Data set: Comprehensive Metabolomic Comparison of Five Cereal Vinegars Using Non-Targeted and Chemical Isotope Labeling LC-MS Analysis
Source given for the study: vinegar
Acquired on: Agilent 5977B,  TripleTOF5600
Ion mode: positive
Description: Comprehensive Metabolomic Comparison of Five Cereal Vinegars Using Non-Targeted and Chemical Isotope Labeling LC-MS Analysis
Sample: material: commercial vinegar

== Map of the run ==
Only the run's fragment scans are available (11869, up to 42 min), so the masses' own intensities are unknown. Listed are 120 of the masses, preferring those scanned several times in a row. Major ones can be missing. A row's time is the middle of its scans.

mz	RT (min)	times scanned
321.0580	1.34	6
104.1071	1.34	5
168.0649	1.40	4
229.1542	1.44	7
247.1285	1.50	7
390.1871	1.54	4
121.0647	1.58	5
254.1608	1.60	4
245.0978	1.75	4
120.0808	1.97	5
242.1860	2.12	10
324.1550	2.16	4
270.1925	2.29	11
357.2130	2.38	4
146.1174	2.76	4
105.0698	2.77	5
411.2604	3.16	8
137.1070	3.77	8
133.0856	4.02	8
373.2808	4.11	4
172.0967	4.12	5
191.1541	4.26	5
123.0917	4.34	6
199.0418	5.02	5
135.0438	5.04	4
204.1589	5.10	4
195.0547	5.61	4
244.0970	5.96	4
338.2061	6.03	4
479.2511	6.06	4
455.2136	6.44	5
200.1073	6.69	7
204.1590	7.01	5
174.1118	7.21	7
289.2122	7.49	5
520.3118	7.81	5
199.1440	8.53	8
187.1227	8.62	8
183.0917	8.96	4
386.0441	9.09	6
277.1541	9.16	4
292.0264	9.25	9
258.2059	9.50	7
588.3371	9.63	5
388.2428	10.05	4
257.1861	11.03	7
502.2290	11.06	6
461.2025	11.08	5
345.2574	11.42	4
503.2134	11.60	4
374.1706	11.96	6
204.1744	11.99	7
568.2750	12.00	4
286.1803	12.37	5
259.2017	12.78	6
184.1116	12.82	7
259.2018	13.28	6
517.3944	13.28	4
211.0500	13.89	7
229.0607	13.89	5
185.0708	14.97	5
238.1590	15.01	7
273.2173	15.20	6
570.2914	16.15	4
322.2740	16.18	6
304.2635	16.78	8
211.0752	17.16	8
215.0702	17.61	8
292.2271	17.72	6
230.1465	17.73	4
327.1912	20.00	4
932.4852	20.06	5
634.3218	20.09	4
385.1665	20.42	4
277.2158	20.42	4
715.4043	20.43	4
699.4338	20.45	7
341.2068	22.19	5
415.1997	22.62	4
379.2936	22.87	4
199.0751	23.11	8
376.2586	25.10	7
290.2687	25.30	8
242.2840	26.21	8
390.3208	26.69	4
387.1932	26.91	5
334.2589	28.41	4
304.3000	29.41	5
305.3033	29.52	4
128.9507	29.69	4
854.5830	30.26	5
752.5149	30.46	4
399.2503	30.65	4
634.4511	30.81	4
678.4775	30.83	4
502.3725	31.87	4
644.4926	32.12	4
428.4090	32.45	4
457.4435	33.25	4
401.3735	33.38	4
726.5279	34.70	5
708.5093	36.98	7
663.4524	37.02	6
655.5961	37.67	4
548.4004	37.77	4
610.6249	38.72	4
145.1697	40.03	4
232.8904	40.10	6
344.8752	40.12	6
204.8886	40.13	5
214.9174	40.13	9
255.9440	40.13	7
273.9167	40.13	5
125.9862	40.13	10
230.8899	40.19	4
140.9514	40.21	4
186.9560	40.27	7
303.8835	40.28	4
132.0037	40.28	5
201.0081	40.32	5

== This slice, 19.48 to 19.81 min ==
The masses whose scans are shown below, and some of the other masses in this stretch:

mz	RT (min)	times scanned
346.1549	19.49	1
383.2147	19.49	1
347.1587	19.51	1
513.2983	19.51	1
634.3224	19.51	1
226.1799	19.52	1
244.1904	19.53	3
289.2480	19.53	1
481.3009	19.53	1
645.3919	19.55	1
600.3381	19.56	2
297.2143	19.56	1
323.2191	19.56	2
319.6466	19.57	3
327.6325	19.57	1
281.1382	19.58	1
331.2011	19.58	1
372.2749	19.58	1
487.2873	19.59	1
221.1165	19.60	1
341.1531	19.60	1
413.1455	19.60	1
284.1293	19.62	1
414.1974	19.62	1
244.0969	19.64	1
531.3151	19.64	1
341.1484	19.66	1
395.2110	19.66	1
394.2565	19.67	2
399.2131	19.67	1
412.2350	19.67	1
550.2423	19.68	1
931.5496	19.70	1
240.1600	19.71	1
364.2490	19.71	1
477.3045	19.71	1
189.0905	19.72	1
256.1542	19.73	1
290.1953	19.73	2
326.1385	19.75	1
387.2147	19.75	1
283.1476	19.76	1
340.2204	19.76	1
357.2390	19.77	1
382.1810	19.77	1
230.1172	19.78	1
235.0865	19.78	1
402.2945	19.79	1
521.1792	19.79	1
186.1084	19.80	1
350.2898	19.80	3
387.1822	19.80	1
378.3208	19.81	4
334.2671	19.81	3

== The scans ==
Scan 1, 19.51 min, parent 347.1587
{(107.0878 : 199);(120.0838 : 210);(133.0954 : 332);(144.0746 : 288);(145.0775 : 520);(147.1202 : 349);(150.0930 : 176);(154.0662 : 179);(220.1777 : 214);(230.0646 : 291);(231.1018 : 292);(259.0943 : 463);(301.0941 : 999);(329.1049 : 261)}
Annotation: No confident formula. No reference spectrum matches.

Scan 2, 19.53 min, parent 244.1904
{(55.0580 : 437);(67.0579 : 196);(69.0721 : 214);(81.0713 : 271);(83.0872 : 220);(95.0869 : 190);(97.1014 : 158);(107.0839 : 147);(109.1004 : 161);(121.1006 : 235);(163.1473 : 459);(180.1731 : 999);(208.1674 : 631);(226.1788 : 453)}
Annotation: The ion is C13H26NO3+. This ion alone may not settle the call.

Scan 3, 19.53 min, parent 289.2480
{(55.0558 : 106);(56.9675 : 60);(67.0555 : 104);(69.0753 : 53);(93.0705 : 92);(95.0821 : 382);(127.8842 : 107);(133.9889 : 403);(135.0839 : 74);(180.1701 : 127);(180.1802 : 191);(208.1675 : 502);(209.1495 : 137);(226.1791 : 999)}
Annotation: Small ions: 67.0555 C5H7+. No confident formula. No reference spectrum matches.

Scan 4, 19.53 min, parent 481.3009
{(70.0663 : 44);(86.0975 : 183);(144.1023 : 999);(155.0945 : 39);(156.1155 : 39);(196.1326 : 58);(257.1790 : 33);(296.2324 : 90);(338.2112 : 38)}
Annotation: Ion formula probably C24H41N4O6+.
Assigned peaks:
  296.2324 = C16H30N3O2+
  196.1326 = C11H18NO2+
  144.1023 = C7H14NO2+
  86.0975 = C5H12N+
  70.0663 = C4H8N+

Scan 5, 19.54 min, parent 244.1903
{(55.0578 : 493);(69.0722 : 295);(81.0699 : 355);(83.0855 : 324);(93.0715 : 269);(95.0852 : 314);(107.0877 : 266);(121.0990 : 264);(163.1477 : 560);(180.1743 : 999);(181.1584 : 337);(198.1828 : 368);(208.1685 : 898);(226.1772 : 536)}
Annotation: C13H26NO3+; most likely C13H25NO3 as [M+H]+. No structure assigned. Class: Fatty Acyls.
Assigned peaks:
  208.1685 = C13H22NO+ (2 H2O lost)
  181.1584 = C12H21O+ (CH5NO2 lost)
  180.1743 = C12H22N+ (CH2O2 + H2O lost)
  163.1477 = C12H19+
  95.0852 = C7H11+
  83.0855 = C6H11+
  81.0699 = C6H9+
Possible structures for C13H25NO3 [M+H]+ (probability):
  13-amino-13-oxotridecanoic acid, NC(=O)CCCCCCCCCCCC(=O)O (in silico) (0.21)
  none of these (0.79)

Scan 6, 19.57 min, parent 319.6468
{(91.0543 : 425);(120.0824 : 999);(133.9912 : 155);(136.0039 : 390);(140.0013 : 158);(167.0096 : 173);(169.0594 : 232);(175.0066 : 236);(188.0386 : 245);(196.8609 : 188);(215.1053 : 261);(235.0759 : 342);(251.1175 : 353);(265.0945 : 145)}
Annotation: Small ions: 91.0543 C7H7+. No confident formula. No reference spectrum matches.

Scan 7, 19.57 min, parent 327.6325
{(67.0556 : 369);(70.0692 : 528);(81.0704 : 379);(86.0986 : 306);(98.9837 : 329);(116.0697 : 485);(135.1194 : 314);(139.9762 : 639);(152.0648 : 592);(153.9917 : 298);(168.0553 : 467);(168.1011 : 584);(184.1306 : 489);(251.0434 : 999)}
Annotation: Small ions: 116.0697 C5H10NO2+, 81.0704 C6H9+. No confident formula. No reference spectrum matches.

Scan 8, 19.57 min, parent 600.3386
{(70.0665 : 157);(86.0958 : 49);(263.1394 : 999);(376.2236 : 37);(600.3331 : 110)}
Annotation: C31H46N5O7+; most likely C31H45N5O7 as [M+H]+. No structure assigned.
Assigned peaks:
  600.3331 = C31H46N5O7+ (precursor)
  263.1394 = C14H19N2O3+
  86.0958 = C5H12N+

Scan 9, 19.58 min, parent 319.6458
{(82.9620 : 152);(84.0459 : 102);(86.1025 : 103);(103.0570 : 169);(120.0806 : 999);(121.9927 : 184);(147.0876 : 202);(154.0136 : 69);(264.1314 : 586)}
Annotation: No confident formula. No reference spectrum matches.

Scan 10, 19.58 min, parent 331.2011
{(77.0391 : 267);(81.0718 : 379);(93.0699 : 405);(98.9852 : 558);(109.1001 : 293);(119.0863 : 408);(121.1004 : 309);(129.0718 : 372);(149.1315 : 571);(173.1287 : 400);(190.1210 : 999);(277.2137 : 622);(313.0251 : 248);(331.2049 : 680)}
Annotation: Small ions: 119.0863 C9H11+, 93.0699 C7H9+, 77.0391 C6H5+. No confident formula. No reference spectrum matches.

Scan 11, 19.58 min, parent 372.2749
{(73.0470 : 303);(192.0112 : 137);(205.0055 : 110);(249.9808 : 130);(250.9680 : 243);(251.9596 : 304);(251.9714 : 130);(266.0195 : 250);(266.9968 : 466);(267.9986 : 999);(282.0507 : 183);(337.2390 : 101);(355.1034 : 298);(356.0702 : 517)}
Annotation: Ion formula probably C20H38NO5+. This ion alone may not settle the call. Some main peaks are unassigned, so the spectrum may be mixed.

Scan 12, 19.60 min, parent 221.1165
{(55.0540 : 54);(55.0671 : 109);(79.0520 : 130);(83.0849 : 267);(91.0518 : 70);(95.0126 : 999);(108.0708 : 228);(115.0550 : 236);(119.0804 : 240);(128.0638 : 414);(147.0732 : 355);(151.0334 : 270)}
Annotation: C13H17O3+; most likely C13H16O3 as [M+H]+. No structure assigned. Some main peaks are unassigned, so the spectrum may be mixed.

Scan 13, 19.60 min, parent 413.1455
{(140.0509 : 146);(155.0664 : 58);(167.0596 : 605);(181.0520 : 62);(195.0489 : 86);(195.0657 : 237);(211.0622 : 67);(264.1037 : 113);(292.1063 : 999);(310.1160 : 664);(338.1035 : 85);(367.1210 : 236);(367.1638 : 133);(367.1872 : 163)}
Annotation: Tentative formulas, best first: C20H21N4O6+ 0.12. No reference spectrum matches.

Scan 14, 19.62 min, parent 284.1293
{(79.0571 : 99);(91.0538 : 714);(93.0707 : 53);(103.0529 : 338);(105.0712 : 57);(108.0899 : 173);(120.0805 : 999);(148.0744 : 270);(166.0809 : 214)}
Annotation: Likely O=C(Cc1ccccc1)NC(Cc1ccccc1)C(=O)O (C17H17NO3, [M+H]+).
Assigned peaks:
  120.0805 = C8H10N+ phenylalanine immonium
  105.0712 = C8H9+
  93.0707 = C7H9+
  91.0538 = C7H7+ benzyl/tropylium
Possible structures for C17H17NO3 [M+H]+ (probability):
  O=C(Cc1ccccc1)NC(Cc1ccccc1)C(=O)O (0.88)
  none of these (0.12)

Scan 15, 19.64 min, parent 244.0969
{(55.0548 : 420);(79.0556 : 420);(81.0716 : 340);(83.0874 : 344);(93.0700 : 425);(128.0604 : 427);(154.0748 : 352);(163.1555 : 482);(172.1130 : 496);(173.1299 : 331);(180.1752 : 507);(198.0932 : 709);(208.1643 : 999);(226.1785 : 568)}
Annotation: Ion formula probably C14H14NO3+. The call may need more than this one scan. Some main peaks are unassigned, so the spectrum may be mixed.

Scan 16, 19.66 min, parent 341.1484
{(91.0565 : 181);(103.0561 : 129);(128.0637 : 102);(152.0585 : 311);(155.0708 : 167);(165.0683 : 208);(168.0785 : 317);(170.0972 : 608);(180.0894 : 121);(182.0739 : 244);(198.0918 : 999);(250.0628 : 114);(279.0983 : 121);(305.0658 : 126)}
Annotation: Ion formula probably C19H21N2O4+.
Assigned peaks:
  198.0918 = C13H12NO+
  170.0972 = C12H12N+
  155.0708 = C8H11O3+

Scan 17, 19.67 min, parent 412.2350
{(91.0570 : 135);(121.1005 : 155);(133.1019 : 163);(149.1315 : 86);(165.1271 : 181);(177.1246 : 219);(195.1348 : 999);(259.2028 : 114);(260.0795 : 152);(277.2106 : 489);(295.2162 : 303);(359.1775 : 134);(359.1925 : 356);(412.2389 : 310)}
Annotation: Small ions: 133.1019 C10H13+. No confident formula. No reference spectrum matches.

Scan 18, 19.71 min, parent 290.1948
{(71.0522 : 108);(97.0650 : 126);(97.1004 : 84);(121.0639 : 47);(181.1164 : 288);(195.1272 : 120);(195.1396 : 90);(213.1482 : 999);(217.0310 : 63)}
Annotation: Ion formula probably C14H28NO5+.
Assigned peaks:
  213.1482 = C12H21O3+ (C2H7NO2 lost)
  195.1396 = C12H19O2+
  121.0639 = C8H9O+
  97.1004 = C7H13+
  97.0650 = C6H9O+

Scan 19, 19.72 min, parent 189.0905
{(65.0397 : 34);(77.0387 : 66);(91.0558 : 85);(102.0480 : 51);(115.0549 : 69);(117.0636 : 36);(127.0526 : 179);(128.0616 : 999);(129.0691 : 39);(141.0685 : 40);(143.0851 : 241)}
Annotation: The ion is C12H13O2+.
Assigned peaks:
  143.0851 = C11H11+ (CH2O2 lost)
  115.0549 = C9H7+ (C3H6O2 lost)
  77.0387 = C6H5+

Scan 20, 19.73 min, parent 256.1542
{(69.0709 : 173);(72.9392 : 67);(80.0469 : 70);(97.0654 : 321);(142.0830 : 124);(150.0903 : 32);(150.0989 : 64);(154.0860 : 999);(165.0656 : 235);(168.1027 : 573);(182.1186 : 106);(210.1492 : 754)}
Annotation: C13H22NO4+; most likely C13H21NO4 as [M+H]+. No structure assigned.
Assigned peaks:
  210.1492 = C12H20NO2+ (CH2O2 lost)
  182.1186 = C10H16NO2+ (C3H6O2 lost)
  168.1027 = C9H14NO2+ (C4H8O2 lost)
  154.0860 = C8H12NO2+
  97.0654 = C6H9O+
  69.0709 = C5H9+

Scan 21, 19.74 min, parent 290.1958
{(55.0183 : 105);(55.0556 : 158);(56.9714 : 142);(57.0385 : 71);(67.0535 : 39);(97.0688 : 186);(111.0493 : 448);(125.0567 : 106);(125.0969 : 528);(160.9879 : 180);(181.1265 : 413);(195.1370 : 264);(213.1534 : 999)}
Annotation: Ion formula probably C14H28NO5+. A better scan would help confirm this. Some main peaks are unassigned, so the spectrum may be mixed.

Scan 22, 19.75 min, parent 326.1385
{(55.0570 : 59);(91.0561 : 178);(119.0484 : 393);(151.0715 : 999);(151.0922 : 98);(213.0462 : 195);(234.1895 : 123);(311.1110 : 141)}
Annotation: Ion formula probably C19H20NO4+. Some main peaks are unassigned, so the spectrum may be mixed.

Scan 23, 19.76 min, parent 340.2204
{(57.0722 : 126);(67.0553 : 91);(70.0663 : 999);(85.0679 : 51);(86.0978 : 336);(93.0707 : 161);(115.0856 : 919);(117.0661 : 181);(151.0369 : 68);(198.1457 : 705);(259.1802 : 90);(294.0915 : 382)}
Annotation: Small ions: 115.0856 C5H11N2O+, 93.0707 C7H9+, 86.0978 C5H12N+, 70.0663 C4H8N+, 67.0553 C5H7+. No confident formula. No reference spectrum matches.

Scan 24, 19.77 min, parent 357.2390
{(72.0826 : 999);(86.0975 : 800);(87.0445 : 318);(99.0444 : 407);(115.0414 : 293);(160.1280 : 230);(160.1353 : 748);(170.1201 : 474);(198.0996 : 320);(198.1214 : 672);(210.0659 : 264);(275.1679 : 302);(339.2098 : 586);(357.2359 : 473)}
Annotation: Small ions: 87.0445 C4H7O2+, 86.0975 C5H12N+. No confident formula. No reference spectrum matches.

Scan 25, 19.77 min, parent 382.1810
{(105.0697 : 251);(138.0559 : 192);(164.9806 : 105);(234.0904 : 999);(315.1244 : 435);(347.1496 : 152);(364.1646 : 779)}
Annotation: Small ions: 138.0559 C7H8NO2+, 105.0697 C8H9+. No confident formula. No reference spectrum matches.

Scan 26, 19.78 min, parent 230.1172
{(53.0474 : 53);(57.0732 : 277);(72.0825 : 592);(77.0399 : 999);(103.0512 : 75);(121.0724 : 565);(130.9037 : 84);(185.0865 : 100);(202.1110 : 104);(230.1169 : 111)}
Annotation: The ion is C14H16NO2+. This ion alone may not settle the call. Some main peaks are unassigned, so the spectrum may be mixed.

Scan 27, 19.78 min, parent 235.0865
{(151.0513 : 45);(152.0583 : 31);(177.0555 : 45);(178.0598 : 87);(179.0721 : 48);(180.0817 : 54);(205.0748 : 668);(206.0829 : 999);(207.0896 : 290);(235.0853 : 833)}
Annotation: C15H11N2O+; most likely C15H10N2O as [M+H]+. No structure assigned.
Assigned peaks:
  235.0853 = C15H11N2O+ (precursor)
  205.0748 = C14H9N2+ (CH2O lost)
  180.0817 = C13H10N+ (C2HNO lost)
Possible structures for C15H10N2O [M+H]+ (probability):
  1-(furan-3-yl)-9H-pyrido[3,4-b]indole, c1ccc2c(c1)[nH]c1c(-c3ccoc3)nccc12 (0.08)
  2,10-dihydropyrrolo[2,3-a]carbazole-3-carbaldehyde, O=CC1=c2ccc3c([nH]c4ccccc43)c2=NC1 (0.04)
  1-(furan-2-yl)-9H-pyrido[3,4-b]indole, c1coc(-c2nccc3c2[nH]c2ccccc23)c1 (0.04)
  none of these (0.84)

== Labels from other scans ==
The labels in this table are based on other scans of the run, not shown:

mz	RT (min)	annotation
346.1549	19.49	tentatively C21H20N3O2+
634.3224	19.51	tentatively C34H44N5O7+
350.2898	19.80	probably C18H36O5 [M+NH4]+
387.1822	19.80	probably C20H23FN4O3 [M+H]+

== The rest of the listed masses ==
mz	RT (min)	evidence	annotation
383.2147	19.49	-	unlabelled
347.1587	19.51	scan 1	unlabelled
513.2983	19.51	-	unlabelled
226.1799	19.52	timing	probably [M+H-H2O]+ of the molecule that gives 244.1904 (C13H25NO3)
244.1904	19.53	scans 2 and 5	probably C13H25NO3 [M+H]+
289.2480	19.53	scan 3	unlabelled
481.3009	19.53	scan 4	tentatively C24H41N4O6+
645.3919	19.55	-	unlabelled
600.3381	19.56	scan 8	probably C31H45N5O7 [M+H]+
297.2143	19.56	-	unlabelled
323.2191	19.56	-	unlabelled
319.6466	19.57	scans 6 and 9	unlabelled
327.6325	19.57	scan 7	unlabelled
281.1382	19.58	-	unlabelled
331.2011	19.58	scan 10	unlabelled
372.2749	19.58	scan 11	tentatively C20H38NO5+ (the spectrum may be mixed)
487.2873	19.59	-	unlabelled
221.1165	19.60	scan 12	probably C13H16O3 [M+H]+ (the spectrum may be mixed)
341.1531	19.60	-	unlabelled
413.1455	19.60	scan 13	unlabelled
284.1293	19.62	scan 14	likely O=C(Cc1ccccc1)NC(Cc1ccccc1)C(=O)O, C17H17NO3 [M+H]+
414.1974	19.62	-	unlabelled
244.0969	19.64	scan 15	tentatively C14H14NO3+ (the spectrum may be mixed)
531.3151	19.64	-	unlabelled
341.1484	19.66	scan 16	tentatively C19H21N2O4+
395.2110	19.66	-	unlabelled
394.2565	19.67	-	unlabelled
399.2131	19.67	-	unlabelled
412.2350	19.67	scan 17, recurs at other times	unlabelled (perhaps background, or a peak's tail)
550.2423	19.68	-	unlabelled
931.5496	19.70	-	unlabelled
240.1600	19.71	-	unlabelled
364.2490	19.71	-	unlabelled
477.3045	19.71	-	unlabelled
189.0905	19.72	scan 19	C12H13O2+
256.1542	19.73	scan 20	probably C13H21NO4 [M+H]+
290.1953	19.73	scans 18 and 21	tentatively C14H28NO5+
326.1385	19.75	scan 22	tentatively C19H20NO4+ (the spectrum may be mixed)
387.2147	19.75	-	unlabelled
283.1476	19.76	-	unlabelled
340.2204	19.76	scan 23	unlabelled
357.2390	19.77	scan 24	unlabelled
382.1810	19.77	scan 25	unlabelled
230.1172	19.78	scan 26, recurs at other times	probably C14H16NO2+ (the spectrum may be mixed) (perhaps background, or a peak's tail)
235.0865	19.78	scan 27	probably C15H10N2O [M+H]+
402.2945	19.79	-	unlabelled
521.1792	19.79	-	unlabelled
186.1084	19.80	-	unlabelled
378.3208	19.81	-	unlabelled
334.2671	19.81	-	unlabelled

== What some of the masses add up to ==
- At 19.53 min, 2 masses probably come from one molecule, C13H25NO3: 244.1904 [M+H]+ and 226.1799 [M+H-H2O]+.